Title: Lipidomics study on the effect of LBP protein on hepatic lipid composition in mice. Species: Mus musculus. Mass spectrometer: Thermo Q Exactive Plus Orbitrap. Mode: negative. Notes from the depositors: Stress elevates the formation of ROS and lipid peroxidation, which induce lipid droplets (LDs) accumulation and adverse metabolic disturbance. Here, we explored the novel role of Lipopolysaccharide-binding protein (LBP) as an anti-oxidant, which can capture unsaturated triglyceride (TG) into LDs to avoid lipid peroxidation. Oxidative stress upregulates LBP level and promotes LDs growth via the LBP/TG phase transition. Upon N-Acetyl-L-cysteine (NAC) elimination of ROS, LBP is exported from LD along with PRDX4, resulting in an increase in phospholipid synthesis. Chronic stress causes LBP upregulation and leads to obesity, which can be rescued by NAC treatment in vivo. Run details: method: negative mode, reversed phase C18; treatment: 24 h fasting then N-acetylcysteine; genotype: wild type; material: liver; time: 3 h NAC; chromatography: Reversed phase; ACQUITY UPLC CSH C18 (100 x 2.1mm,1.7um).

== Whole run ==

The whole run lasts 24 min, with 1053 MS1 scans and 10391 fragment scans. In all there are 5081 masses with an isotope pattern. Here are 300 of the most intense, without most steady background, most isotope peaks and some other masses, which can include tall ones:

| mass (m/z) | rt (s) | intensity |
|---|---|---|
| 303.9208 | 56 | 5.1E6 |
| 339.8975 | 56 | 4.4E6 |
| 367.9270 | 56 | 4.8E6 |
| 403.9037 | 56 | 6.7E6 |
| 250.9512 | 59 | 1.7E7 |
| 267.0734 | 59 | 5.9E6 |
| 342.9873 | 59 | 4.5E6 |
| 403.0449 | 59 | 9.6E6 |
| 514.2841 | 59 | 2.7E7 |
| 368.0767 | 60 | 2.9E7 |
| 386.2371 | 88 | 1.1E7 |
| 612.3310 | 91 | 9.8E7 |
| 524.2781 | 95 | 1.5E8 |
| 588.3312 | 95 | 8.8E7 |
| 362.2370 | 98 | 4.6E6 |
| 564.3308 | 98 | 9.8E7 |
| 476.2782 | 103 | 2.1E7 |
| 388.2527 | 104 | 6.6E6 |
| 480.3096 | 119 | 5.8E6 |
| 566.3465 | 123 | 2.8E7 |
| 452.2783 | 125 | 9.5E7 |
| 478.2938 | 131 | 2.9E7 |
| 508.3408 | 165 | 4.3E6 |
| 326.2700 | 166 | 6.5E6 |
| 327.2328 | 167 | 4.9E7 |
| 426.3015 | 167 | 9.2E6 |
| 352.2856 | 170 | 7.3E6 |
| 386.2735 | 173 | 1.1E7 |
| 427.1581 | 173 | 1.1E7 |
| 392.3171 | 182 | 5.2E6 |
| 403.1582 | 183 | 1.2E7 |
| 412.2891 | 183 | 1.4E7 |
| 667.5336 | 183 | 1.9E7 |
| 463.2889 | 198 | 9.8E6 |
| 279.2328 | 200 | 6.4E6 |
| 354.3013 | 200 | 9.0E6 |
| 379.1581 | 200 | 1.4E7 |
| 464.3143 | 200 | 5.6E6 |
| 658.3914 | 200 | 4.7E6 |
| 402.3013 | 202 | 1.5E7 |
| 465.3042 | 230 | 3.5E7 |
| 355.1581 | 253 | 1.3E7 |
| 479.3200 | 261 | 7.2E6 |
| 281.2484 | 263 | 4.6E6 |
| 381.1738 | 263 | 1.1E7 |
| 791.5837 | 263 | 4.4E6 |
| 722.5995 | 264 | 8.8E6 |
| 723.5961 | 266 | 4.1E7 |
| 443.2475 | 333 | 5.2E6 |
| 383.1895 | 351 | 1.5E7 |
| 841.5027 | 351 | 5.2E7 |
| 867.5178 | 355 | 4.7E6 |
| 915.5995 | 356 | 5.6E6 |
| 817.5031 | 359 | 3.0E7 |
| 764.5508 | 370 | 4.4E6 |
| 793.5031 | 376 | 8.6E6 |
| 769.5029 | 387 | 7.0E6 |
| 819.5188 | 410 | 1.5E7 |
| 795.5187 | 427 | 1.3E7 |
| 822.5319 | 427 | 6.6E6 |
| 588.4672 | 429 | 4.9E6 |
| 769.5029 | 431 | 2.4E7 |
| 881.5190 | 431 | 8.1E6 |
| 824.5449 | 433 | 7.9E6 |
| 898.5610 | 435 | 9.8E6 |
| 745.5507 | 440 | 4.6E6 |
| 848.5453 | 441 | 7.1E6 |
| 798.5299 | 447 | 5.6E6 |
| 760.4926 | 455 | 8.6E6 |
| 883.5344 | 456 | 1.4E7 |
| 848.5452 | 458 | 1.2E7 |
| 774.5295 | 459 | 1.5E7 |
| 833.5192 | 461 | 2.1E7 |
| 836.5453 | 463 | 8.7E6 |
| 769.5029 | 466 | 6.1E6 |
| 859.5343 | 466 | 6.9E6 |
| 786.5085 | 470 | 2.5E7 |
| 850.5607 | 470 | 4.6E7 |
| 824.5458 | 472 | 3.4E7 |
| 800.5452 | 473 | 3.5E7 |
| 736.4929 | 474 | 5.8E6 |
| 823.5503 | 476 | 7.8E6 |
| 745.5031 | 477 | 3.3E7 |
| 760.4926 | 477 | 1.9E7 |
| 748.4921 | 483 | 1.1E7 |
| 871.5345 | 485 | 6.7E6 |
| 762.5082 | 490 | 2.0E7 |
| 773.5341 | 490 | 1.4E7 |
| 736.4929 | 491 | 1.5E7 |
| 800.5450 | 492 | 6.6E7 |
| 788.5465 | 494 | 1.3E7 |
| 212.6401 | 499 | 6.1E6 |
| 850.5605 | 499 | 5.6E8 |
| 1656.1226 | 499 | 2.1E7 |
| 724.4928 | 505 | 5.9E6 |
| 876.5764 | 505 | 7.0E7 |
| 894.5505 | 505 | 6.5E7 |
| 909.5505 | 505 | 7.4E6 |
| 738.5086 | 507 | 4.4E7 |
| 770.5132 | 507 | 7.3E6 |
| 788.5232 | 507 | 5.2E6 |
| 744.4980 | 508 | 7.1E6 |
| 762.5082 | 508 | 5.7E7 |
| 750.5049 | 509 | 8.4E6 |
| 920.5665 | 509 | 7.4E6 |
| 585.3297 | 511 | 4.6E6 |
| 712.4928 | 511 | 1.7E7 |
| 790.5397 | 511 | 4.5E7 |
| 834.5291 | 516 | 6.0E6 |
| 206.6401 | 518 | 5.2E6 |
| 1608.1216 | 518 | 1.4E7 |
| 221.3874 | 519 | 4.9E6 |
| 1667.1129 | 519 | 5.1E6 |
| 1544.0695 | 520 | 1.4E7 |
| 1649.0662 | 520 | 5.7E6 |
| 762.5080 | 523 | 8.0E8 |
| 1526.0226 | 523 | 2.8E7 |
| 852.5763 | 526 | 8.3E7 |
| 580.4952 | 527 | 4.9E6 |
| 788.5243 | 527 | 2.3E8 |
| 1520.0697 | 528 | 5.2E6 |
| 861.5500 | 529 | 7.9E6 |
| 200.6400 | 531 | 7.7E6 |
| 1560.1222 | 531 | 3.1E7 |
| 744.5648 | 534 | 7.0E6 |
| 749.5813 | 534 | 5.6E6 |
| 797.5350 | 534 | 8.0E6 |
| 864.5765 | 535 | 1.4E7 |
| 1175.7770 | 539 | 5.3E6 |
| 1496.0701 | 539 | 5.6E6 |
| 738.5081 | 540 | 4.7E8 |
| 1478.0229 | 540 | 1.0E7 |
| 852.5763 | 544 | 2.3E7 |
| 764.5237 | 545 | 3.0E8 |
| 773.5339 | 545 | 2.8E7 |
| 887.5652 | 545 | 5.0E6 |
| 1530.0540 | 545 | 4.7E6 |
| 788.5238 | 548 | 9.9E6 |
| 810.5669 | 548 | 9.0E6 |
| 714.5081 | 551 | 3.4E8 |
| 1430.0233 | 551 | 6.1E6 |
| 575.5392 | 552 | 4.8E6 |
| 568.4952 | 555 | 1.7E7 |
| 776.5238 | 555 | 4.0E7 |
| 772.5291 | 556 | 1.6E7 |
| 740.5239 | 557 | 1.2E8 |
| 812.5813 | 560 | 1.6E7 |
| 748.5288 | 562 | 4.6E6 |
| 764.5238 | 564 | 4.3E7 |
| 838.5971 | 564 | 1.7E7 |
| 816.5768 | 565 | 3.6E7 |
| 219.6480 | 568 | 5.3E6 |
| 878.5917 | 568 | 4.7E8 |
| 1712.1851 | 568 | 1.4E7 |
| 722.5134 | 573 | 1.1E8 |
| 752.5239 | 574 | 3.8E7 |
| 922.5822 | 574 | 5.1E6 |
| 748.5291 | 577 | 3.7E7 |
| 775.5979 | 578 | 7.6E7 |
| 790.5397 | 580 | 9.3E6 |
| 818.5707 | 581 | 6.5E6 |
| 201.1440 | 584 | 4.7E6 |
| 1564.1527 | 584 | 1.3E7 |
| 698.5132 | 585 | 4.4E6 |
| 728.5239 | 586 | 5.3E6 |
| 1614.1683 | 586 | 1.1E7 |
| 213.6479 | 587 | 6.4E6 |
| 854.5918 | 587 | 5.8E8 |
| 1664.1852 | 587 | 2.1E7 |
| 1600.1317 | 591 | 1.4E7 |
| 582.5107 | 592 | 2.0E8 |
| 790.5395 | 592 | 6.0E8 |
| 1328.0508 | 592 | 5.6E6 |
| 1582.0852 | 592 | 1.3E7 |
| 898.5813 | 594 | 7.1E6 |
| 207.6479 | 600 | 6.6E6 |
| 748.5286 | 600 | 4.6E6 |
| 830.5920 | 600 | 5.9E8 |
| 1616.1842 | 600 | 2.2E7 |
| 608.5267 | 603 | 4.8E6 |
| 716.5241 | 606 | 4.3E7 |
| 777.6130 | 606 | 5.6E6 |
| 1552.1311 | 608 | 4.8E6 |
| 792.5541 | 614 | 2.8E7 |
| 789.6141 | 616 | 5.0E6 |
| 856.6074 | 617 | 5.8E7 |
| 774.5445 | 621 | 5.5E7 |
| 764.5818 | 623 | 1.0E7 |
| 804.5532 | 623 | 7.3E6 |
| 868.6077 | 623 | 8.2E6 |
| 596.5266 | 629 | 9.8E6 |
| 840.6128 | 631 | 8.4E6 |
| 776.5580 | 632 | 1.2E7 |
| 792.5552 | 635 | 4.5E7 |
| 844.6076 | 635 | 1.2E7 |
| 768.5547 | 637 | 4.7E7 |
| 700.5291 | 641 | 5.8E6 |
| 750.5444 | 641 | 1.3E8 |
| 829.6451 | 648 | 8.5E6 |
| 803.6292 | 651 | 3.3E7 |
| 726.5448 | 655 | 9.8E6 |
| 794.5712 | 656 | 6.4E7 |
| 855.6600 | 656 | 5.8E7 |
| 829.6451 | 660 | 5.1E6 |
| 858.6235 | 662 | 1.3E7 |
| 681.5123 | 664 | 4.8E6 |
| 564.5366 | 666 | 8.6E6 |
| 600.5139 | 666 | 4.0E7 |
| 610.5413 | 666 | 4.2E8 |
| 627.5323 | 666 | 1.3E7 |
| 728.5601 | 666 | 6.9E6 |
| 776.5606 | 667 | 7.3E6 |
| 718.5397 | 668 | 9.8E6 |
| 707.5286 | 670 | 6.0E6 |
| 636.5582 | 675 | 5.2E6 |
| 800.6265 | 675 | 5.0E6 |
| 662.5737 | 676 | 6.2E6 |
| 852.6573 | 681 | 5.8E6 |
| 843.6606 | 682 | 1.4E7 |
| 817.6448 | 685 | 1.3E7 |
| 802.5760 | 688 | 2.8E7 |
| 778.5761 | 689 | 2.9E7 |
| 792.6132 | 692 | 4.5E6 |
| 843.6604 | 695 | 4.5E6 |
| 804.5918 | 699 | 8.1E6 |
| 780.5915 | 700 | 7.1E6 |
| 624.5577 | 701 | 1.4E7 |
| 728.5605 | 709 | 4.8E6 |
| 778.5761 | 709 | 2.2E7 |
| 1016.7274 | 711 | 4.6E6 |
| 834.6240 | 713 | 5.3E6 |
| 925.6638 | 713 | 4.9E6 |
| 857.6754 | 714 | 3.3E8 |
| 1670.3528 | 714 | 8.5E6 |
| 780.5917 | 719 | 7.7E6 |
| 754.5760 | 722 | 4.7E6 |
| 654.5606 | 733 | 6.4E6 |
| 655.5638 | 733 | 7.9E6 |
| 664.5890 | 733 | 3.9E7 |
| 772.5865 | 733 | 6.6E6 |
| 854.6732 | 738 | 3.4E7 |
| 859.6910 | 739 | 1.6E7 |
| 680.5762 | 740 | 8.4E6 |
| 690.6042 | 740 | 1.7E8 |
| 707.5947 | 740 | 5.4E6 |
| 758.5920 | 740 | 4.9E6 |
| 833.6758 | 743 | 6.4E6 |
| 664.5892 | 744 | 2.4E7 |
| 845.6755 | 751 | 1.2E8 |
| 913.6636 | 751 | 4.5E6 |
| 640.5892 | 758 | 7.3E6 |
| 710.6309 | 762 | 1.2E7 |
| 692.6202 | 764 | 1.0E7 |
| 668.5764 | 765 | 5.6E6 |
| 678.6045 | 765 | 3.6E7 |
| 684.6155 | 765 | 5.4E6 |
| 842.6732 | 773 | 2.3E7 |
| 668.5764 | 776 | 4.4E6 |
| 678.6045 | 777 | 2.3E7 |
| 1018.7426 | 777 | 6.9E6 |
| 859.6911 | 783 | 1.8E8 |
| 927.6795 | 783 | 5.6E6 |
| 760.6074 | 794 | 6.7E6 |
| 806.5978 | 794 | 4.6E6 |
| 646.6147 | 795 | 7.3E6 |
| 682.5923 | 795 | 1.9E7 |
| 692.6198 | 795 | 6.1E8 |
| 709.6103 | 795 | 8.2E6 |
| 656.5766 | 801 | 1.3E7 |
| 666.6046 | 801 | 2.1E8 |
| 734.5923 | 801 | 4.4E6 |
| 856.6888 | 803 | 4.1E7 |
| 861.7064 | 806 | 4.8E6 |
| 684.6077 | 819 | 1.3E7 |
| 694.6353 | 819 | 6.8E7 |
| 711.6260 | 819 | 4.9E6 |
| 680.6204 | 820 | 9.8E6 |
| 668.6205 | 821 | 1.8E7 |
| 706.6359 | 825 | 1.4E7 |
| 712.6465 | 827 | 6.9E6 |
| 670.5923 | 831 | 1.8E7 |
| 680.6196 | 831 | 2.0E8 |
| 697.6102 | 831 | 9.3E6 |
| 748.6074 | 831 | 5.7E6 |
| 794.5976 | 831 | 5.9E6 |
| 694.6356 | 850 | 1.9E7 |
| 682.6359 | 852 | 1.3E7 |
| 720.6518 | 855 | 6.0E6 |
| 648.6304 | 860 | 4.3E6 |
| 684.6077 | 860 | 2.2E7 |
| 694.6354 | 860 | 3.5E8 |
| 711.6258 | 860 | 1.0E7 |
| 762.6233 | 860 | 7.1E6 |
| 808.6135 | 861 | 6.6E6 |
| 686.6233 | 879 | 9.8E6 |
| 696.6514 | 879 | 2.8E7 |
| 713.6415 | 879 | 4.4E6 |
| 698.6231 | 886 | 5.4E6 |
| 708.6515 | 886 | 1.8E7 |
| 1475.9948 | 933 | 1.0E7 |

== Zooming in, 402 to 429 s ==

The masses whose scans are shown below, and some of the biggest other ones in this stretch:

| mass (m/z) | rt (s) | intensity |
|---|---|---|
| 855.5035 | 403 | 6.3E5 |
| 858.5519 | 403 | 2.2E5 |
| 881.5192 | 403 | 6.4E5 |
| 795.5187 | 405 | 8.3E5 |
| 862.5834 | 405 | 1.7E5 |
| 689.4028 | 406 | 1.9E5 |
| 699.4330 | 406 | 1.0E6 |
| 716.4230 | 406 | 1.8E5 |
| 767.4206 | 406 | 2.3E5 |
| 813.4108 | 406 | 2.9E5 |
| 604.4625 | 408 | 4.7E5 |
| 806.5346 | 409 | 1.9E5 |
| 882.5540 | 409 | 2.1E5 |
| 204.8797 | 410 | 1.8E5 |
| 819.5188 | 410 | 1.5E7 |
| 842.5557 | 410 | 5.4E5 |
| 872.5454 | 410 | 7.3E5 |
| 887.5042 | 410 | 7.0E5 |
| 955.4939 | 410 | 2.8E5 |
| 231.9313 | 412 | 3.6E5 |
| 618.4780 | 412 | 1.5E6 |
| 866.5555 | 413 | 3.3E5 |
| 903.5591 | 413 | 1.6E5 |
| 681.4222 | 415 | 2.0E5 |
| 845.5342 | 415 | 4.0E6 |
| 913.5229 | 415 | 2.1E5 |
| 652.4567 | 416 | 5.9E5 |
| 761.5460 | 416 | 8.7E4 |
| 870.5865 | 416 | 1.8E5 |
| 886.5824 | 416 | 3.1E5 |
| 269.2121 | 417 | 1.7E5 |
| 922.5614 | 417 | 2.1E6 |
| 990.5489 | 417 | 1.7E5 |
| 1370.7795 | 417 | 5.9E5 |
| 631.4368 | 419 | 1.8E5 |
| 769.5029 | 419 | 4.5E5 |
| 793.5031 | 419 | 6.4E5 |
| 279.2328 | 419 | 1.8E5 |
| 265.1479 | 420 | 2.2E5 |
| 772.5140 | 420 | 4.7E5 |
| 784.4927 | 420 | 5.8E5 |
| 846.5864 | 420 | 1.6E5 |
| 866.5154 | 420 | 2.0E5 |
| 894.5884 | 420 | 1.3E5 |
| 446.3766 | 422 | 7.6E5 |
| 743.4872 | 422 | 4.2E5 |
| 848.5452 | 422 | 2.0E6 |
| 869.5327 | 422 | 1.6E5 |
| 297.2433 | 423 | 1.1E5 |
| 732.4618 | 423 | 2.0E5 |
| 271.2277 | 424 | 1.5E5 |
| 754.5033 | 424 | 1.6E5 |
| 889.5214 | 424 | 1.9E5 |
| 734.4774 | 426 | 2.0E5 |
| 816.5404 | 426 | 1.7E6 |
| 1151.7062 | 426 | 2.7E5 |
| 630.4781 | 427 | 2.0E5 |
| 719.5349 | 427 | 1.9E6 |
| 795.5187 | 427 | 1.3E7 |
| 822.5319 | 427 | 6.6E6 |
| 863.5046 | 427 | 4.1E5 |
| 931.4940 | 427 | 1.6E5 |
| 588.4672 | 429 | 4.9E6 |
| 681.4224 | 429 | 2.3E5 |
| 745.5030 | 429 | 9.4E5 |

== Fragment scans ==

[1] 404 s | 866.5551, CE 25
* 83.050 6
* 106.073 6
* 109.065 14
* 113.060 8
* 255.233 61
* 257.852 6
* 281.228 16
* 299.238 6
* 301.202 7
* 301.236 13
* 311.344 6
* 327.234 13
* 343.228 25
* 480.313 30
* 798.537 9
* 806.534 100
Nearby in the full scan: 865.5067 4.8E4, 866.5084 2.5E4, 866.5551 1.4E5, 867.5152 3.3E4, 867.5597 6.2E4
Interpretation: [M+HCOO]- of PC 38:6;O, C46H80NO9P.
Annotated peaks: 83.050 C5H7O-; 109.065 C7H9O-; 113.060 C6H9O2-; 255.233 C16H31O2-; 281.228 C21H29-; 299.238 C21H31O-; 301.202 C16H29O5-; 343.228 C22H31O3-; 480.313 C30H42NO4-; 806.534 C45H77NO9P- loss of C2H4O2

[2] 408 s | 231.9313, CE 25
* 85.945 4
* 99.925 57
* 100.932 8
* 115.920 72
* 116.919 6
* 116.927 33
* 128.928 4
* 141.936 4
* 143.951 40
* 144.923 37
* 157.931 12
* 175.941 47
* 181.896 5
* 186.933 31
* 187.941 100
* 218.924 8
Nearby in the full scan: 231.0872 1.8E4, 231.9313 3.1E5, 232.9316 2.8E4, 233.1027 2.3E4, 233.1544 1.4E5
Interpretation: Reads as inorganic or metal-containing ion.

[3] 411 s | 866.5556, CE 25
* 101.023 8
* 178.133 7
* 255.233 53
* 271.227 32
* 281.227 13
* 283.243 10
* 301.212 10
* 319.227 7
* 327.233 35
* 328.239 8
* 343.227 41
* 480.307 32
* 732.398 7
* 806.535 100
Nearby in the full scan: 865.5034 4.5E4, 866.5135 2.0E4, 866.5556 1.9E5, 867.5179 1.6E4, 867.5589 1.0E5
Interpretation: [M+HCOO]- of PC 38:6;O, C46H80NO9P.
Annotated peaks: 255.233 C16H31O2-; 271.227 C16H31O3-; 281.227 C21H29-; 283.243 C21H31-; 319.227 C20H31O3-; 327.233 C22H31O2-; 343.227 C22H31O3-; 480.307 C27H44O7-•; 806.535 C45H77NO9P- loss of C2H4O2

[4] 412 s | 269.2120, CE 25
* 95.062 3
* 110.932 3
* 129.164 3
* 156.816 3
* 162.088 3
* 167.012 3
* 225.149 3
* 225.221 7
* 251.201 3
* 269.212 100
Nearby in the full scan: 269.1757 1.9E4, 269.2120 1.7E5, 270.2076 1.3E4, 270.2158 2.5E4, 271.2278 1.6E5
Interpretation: Tentative composition C16H29O3-.

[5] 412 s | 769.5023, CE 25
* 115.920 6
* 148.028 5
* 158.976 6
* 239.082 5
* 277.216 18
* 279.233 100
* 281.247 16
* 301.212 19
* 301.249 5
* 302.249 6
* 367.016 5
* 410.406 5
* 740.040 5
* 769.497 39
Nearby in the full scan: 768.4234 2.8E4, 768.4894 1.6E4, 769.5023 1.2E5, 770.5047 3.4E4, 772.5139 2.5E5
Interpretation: C42H74O10P-; most likely C42H75O10P as [M-H]-. No structure assigned. Class: Glycerophospholipids.
Annotated peaks: 277.216 C18H29O2-; 279.233 C18H31O2-; 281.247 C18H33O2-; 769.497 precursor

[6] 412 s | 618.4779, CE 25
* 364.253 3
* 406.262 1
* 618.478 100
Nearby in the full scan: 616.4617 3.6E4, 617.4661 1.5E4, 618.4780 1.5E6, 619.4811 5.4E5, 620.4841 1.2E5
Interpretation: C34H68NO6S-; most likely C34H69NO6S as [M-H]-. No structure assigned. Class: Fatty Acyls. A better scan would help confirm this.
Possible structures for C34H69NO6S [M-H]- (probability): Sulfobacin A, CC(C)CCCCCCCCCCCC(O)CC(=O)NC(CS(=O)(=O)O)C(O)CCCCCCCCCCCC(C)C 35%; something else 65%
Annotated peaks: 364.253 C18H38NO4S-; 406.262 C20H40NO5S-; 618.478 precursor

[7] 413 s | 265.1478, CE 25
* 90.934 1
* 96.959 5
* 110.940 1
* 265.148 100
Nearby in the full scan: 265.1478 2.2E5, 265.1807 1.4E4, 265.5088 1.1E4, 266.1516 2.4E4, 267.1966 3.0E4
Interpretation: Tentative composition C12H25O4S-.

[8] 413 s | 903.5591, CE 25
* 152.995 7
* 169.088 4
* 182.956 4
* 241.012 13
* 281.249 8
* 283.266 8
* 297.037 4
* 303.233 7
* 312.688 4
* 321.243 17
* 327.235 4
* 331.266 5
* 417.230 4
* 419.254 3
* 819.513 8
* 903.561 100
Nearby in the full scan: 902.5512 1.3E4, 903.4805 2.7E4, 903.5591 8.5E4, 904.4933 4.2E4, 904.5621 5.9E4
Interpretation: Probably PI 38:3;O, C47H85O14P, as [M-H]-.
Annotated peaks: 152.995 C3H6O5P-; 169.088 C9H13O3-; 241.012 C6H10O8P-; 281.249 C18H33O2-; 297.037 C9H14O9P-; 303.233 C20H31O2-; 321.243 C20H33O3-; 903.561 precursor

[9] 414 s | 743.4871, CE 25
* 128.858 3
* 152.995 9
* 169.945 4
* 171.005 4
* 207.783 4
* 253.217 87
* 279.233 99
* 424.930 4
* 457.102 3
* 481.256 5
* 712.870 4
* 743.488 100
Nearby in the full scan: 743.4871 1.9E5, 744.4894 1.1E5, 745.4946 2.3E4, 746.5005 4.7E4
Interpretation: The fragments point to phosphatidylglycerol (or its isomer BMP): PG 16:1_18:2, C40H73O10P, [M-H]-.
Annotated peaks: 152.995 C3H6O5P-; 171.005 C3H8O6P-; 253.217 C16H29O2-; 279.233 C18H31O2-; 481.256 C22H42O9P-; 743.488 precursor

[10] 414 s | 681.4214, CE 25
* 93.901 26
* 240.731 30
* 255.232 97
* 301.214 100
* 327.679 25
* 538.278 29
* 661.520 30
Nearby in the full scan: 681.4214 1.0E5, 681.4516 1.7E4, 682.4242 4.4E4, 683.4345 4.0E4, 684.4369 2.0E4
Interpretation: Tentative composition C37H61O11-. A better scan would help confirm this. Much of the strong signal is not assigned to this ion.

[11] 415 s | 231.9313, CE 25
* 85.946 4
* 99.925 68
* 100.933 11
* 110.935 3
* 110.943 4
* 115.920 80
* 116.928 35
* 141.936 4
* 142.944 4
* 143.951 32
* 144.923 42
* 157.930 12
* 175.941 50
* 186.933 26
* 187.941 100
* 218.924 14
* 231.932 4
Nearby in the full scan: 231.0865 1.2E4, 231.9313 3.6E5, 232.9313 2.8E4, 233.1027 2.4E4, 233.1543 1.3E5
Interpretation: Reads as inorganic or metal-containing ion.

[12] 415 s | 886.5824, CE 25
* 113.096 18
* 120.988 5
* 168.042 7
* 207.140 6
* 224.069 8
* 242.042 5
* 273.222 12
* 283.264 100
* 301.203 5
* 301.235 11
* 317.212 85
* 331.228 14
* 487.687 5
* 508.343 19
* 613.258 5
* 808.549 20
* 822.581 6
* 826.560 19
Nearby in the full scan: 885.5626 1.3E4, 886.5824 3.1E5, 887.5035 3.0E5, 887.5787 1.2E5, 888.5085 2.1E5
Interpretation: Probably PC 38:4;O2, C46H84NO10P, as [M+HCOO]-.
Annotated peaks: 113.096 C7H13O-; 168.042 C4H11NO4P-; 207.140 C13H19O2-; 224.069 C7H15NO5P-; 273.222 C19H29O-; 283.264 C18H35O2-; 301.203 C16H29O5-; 317.212 C20H29O3-; 331.228 C21H31O3-; 808.549 C45H79NO9P- loss of C2H6O3; 826.560 C45H81NO10P- loss of C2H4O2

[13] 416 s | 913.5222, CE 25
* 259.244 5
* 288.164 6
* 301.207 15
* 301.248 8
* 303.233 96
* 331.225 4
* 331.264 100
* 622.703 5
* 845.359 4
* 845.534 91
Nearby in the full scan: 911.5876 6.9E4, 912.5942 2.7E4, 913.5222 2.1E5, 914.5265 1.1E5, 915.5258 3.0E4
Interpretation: Tentative composition C49H79NaO12P-. Another ion of the same compound would help confirm this.
Annotated peaks: 259.244 C19H31-; 303.233 C20H31O2-; 331.264 C22H35O2-; 845.534 C48H78O10P- loss of CHNaO2

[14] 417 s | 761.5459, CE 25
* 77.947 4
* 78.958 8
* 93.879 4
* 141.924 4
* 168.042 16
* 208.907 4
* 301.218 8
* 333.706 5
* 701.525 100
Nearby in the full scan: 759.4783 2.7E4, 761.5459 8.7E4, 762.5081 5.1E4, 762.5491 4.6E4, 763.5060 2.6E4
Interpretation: C40H78N2O9P-; most likely C39H77N2O7P as [M+HCOO]-. No structure assigned. Class: Sphingolipids.
Annotated peaks: 168.042 C4H11NO4P-; 301.218 C20H29O2-; 701.525 C38H74N2O7P- loss of C2H4O2

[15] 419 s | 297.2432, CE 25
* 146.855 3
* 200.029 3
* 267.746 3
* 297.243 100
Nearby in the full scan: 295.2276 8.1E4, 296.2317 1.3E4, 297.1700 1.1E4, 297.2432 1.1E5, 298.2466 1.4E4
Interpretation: Tentative composition C18H33O3-. A better scan would help confirm this.

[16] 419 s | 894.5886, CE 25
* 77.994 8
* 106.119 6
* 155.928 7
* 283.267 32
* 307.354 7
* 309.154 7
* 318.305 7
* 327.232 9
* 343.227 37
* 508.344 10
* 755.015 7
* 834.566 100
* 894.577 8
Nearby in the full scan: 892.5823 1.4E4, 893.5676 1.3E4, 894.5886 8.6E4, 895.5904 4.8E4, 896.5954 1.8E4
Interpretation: Tentative composition C49H85NO11P-. Class: Glycerophospholipids.
Annotated peaks: 343.227 C22H31O3-; 508.344 C32H46NO4-; 834.566 C47H81NO9P- loss of C2H4O2; 894.577 precursor

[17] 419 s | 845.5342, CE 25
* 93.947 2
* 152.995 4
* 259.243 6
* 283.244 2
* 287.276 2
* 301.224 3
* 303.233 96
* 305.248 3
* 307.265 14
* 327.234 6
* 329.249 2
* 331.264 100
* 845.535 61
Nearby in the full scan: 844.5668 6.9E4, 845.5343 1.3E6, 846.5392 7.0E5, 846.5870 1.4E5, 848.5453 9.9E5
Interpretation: Fragments are those of a phosphatidylglycerol (or its isomer BMP). Mass fits PG 20:4_22:4, C48H79O10P, as [M-H]-. Double-bond positions are not determined.
Annotated peaks: 152.995 C3H6O5P-; 259.243 C19H31-; 303.233 C20H31O2-; 307.265 C20H35O2-; 331.264 C22H35O2-; 845.535 precursor

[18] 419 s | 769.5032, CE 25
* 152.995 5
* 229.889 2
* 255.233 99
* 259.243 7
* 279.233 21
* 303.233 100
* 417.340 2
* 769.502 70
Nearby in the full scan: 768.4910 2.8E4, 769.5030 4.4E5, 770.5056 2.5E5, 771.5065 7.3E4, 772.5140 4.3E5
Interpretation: phosphatidylglycerol (or its isomer BMP); PG 16:0_20:4; C42H75O10P; [M-H]-.
Annotated peaks: 255.233 C16H31O2-; 259.243 C19H31-; 279.233 C18H31O2-; 303.233 C20H31O2-; 769.502 precursor

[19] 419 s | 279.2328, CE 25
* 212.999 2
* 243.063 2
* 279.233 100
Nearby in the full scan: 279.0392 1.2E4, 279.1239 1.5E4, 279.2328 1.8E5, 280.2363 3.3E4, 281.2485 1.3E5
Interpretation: Ion formula C18H31O2-; adduct and structure open. May be an in-source fragment.

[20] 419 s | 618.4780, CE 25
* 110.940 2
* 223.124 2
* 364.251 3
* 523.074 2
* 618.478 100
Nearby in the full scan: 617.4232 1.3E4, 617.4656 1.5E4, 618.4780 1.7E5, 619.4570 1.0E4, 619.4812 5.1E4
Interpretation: C34H68NO6S-; most likely C34H69NO6S as [M-H]-. No structure assigned. Class: Fatty Acyls. A better scan would help confirm this.
Possible structures for C34H69NO6S [M-H]- (probability): Sulfobacin A, CC(C)CCCCCCCCCCCC(O)CC(=O)NC(CS(=O)(=O)O)C(O)CCCCCCCCCCCC(C)C 35%; something else 65%
Annotated peaks: 364.251 C18H38NO4S-; 618.478 precursor

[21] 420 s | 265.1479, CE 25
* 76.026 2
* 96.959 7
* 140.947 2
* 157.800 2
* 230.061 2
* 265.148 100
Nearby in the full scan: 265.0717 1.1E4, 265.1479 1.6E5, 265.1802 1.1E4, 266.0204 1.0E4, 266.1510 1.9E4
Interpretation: Tentative composition C12H25O4S-.

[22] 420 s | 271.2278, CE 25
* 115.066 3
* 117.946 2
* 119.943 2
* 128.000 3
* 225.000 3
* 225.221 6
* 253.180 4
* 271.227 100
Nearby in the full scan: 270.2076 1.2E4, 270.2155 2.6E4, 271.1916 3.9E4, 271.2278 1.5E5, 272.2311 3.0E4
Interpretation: Tentative composition C16H31O3-.

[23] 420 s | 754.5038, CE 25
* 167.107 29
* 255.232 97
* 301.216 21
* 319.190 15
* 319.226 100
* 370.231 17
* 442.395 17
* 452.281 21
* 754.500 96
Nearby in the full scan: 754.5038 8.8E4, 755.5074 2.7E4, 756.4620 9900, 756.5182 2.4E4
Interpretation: Ion formula C41H73NO9P-; adduct and structure open. A better scan would help confirm this.
Annotated peaks: 167.107 C10H15O2-; 255.232 C16H31O2-; 754.500 precursor

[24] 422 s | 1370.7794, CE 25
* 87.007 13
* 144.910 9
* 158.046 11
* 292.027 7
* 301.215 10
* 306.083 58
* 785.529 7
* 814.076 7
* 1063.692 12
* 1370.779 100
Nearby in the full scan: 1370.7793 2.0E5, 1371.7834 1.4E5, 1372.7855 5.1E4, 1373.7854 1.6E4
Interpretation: Ion formula C65H116N3O27-; adduct and structure open. Class: Sphingolipids. A better scan would help confirm this.
Annotated peaks: 158.046 C6H8NO4-; 292.027 C4H10N3O12-; 301.215 C18H27N3O-•; 306.083 C11H16NO9-; 1370.779 precursor

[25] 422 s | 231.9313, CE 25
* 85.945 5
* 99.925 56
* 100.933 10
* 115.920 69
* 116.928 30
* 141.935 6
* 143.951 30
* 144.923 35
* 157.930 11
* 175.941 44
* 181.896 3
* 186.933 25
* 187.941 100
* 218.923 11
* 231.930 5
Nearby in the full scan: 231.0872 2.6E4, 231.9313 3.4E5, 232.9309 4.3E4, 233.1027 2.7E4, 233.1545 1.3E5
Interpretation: Reads as inorganic or metal-containing ion.

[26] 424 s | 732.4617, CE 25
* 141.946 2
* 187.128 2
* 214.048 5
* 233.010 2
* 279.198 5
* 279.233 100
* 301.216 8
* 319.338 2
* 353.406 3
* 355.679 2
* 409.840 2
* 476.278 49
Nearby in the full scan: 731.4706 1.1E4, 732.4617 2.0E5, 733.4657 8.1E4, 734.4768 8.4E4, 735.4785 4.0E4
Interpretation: Tentative composition C41H67NO8P-.
Annotated peaks: 214.048 C5H13NO6P-; 279.233 C18H31O2-; 301.216 C20H29O2-; 476.278 C23H43NO7P-

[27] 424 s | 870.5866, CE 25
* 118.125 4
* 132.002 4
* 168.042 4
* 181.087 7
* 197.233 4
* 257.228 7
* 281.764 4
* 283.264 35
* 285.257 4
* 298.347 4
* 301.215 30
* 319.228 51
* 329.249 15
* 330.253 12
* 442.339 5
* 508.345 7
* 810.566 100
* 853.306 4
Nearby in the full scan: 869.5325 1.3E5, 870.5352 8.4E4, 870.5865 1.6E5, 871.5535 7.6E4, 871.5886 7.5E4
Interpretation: Probably PC 38:4;O, C46H84NO9P, as [M+HCOO]-.
Annotated peaks: 181.087 C10H13O3-; 257.228 C19H29-; 283.264 C18H35O2-; 319.228 C20H31O3-; 329.249 C22H33O2-; 810.566 C45H81NO9P- loss of C2H4O2

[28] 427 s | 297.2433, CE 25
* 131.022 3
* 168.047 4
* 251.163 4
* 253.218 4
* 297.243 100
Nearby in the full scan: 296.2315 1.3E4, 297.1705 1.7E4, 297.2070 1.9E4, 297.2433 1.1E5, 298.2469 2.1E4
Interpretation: Tentative composition C18H33O3-.

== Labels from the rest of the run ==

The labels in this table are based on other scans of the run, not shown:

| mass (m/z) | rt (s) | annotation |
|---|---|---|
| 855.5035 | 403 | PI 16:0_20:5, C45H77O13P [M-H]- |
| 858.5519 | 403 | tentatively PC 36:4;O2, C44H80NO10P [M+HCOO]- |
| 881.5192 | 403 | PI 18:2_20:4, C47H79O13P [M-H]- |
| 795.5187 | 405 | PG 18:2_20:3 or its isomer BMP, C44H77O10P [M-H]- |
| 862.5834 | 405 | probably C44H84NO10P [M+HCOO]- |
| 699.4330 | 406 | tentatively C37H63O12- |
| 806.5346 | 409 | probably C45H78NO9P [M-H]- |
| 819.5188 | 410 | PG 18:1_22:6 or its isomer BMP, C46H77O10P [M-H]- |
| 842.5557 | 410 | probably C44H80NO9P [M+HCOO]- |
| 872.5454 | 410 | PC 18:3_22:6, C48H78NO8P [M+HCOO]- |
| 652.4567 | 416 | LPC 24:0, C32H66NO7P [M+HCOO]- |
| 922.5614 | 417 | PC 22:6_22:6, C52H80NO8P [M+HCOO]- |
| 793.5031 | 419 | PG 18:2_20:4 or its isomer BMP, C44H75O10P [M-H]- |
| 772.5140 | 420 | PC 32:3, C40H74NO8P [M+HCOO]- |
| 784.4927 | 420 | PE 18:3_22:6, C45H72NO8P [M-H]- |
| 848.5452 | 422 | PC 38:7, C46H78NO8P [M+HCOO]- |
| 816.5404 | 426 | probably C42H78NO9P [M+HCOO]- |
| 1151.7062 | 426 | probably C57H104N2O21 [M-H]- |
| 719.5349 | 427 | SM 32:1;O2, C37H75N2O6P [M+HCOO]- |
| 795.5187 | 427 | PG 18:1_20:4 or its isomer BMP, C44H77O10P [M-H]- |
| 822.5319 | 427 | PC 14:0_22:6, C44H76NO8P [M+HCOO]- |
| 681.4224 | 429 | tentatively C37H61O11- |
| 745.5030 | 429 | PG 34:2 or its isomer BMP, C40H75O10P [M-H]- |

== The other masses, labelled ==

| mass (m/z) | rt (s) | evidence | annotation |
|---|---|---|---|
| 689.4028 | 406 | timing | probably [M+Cl]- of the molecule that gives 699.4330 (tentatively C36H62O10) |
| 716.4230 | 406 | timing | probably [M+NO3]- of the molecule that gives 699.4330 (tentatively C36H62O10) |
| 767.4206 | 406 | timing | probably [M+HCOO+HCOONa]- of the molecule that gives 699.4330 (tentatively C36H62O10) |
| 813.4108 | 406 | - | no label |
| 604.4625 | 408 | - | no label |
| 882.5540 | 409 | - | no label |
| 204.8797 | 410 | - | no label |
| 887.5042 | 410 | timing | probably [M-H+HCOONa]- of the molecule that gives 819.5188 (PG 18:1_22:6 or its isomer BMP) |
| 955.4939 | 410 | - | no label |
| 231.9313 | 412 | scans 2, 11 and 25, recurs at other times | probably an inorganic or metal-containing ion (perhaps background, or a peak's tail) |
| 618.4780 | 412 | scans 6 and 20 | probably C34H69NO6S [M-H]- |
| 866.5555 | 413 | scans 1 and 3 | PC 38:6;O, C46H80NO9P [M+HCOO]- |
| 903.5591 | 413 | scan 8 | likely PI 38:3;O, C47H85O14P [M-H]- |
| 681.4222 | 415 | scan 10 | tentatively C37H61O11- (the spectrum may be mixed) |
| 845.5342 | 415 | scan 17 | PG 20:4_22:4 or its isomer BMP, C48H79O10P [M-H]- |
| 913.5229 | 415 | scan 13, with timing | probably [M-H+HCOONa]- of the molecule that gives 845.5342 (PG 20:4_22:4 or its isomer BMP) |
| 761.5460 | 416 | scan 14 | probably C39H77N2O7P [M+HCOO]- |
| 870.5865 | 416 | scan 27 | likely PC 38:4;O, C46H84NO9P [M+HCOO]- |
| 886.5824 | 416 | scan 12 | likely PC 38:4;O2, C46H84NO10P [M+HCOO]- |
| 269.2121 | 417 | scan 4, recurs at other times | tentatively C16H29O3- (perhaps background, or a peak's tail) |
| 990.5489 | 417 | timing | probably [M+HCOO+HCOONa]- of the molecule that gives 922.5614 (PC 22:6_22:6) |
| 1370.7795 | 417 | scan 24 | probably C65H116N3O27- |
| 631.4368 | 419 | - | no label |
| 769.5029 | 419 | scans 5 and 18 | PG 16:0_20:4 or its isomer BMP, C42H75O10P [M-H]- |
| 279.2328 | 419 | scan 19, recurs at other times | probably C18H31O2- (perhaps background, or a peak's tail) |
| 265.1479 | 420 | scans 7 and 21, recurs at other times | tentatively C12H25O4S- (perhaps background, or a peak's tail) |
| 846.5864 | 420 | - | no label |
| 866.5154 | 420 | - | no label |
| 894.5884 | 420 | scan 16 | tentatively C49H85NO11P- |
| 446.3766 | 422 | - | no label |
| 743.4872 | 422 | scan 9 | PG 16:1_18:2 or its isomer BMP, C40H73O10P [M-H]- |
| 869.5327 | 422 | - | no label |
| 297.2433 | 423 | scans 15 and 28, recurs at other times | tentatively C18H33O3- (perhaps background, or a peak's tail) |
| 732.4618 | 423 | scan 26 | tentatively C41H67NO8P- |
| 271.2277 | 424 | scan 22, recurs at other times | tentatively C16H31O3- (perhaps background, or a peak's tail) |
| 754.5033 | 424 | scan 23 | probably C41H73NO9P- |
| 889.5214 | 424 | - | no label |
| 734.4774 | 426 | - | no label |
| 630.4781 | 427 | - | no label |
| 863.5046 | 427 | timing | probably [M-H+HCOONa]- of the molecule that gives 795.5187 (PG 18:1_20:4 or its isomer BMP) |
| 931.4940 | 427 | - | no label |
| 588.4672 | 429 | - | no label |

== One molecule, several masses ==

- At 406 s, 4 masses probably come from one molecule, C36H62O10: 699.4330 [M+HCOO]-, 689.4028 [M+Cl]-, 716.4230 [M+NO3]- and 767.4206 [M+HCOO+HCOONa]-.
- At 410 s, 2 masses probably come from one molecule, PG 18:1_22:6 or its isomer BMP (C46H77O10P): 819.5188 [M-H]- and 887.5042 [M-H+HCOONa]-.
- At 415 s, 2 masses probably come from one molecule, PG 20:4_22:4 or its isomer BMP (C48H79O10P): 845.5342 [M-H]- and 913.5229 [M-H+HCOONa]-.
- At 417 s, 2 masses probably come from one molecule, PC 22:6_22:6 (C52H80NO8P): 922.5614 [M+HCOO]- and 990.5489 [M+HCOO+HCOONa]-.
- At 427 s, 2 masses probably come from one molecule, PG 18:1_20:4 or its isomer BMP (C44H77O10P): 795.5187 [M-H]- and 863.5046 [M-H+HCOONa]-.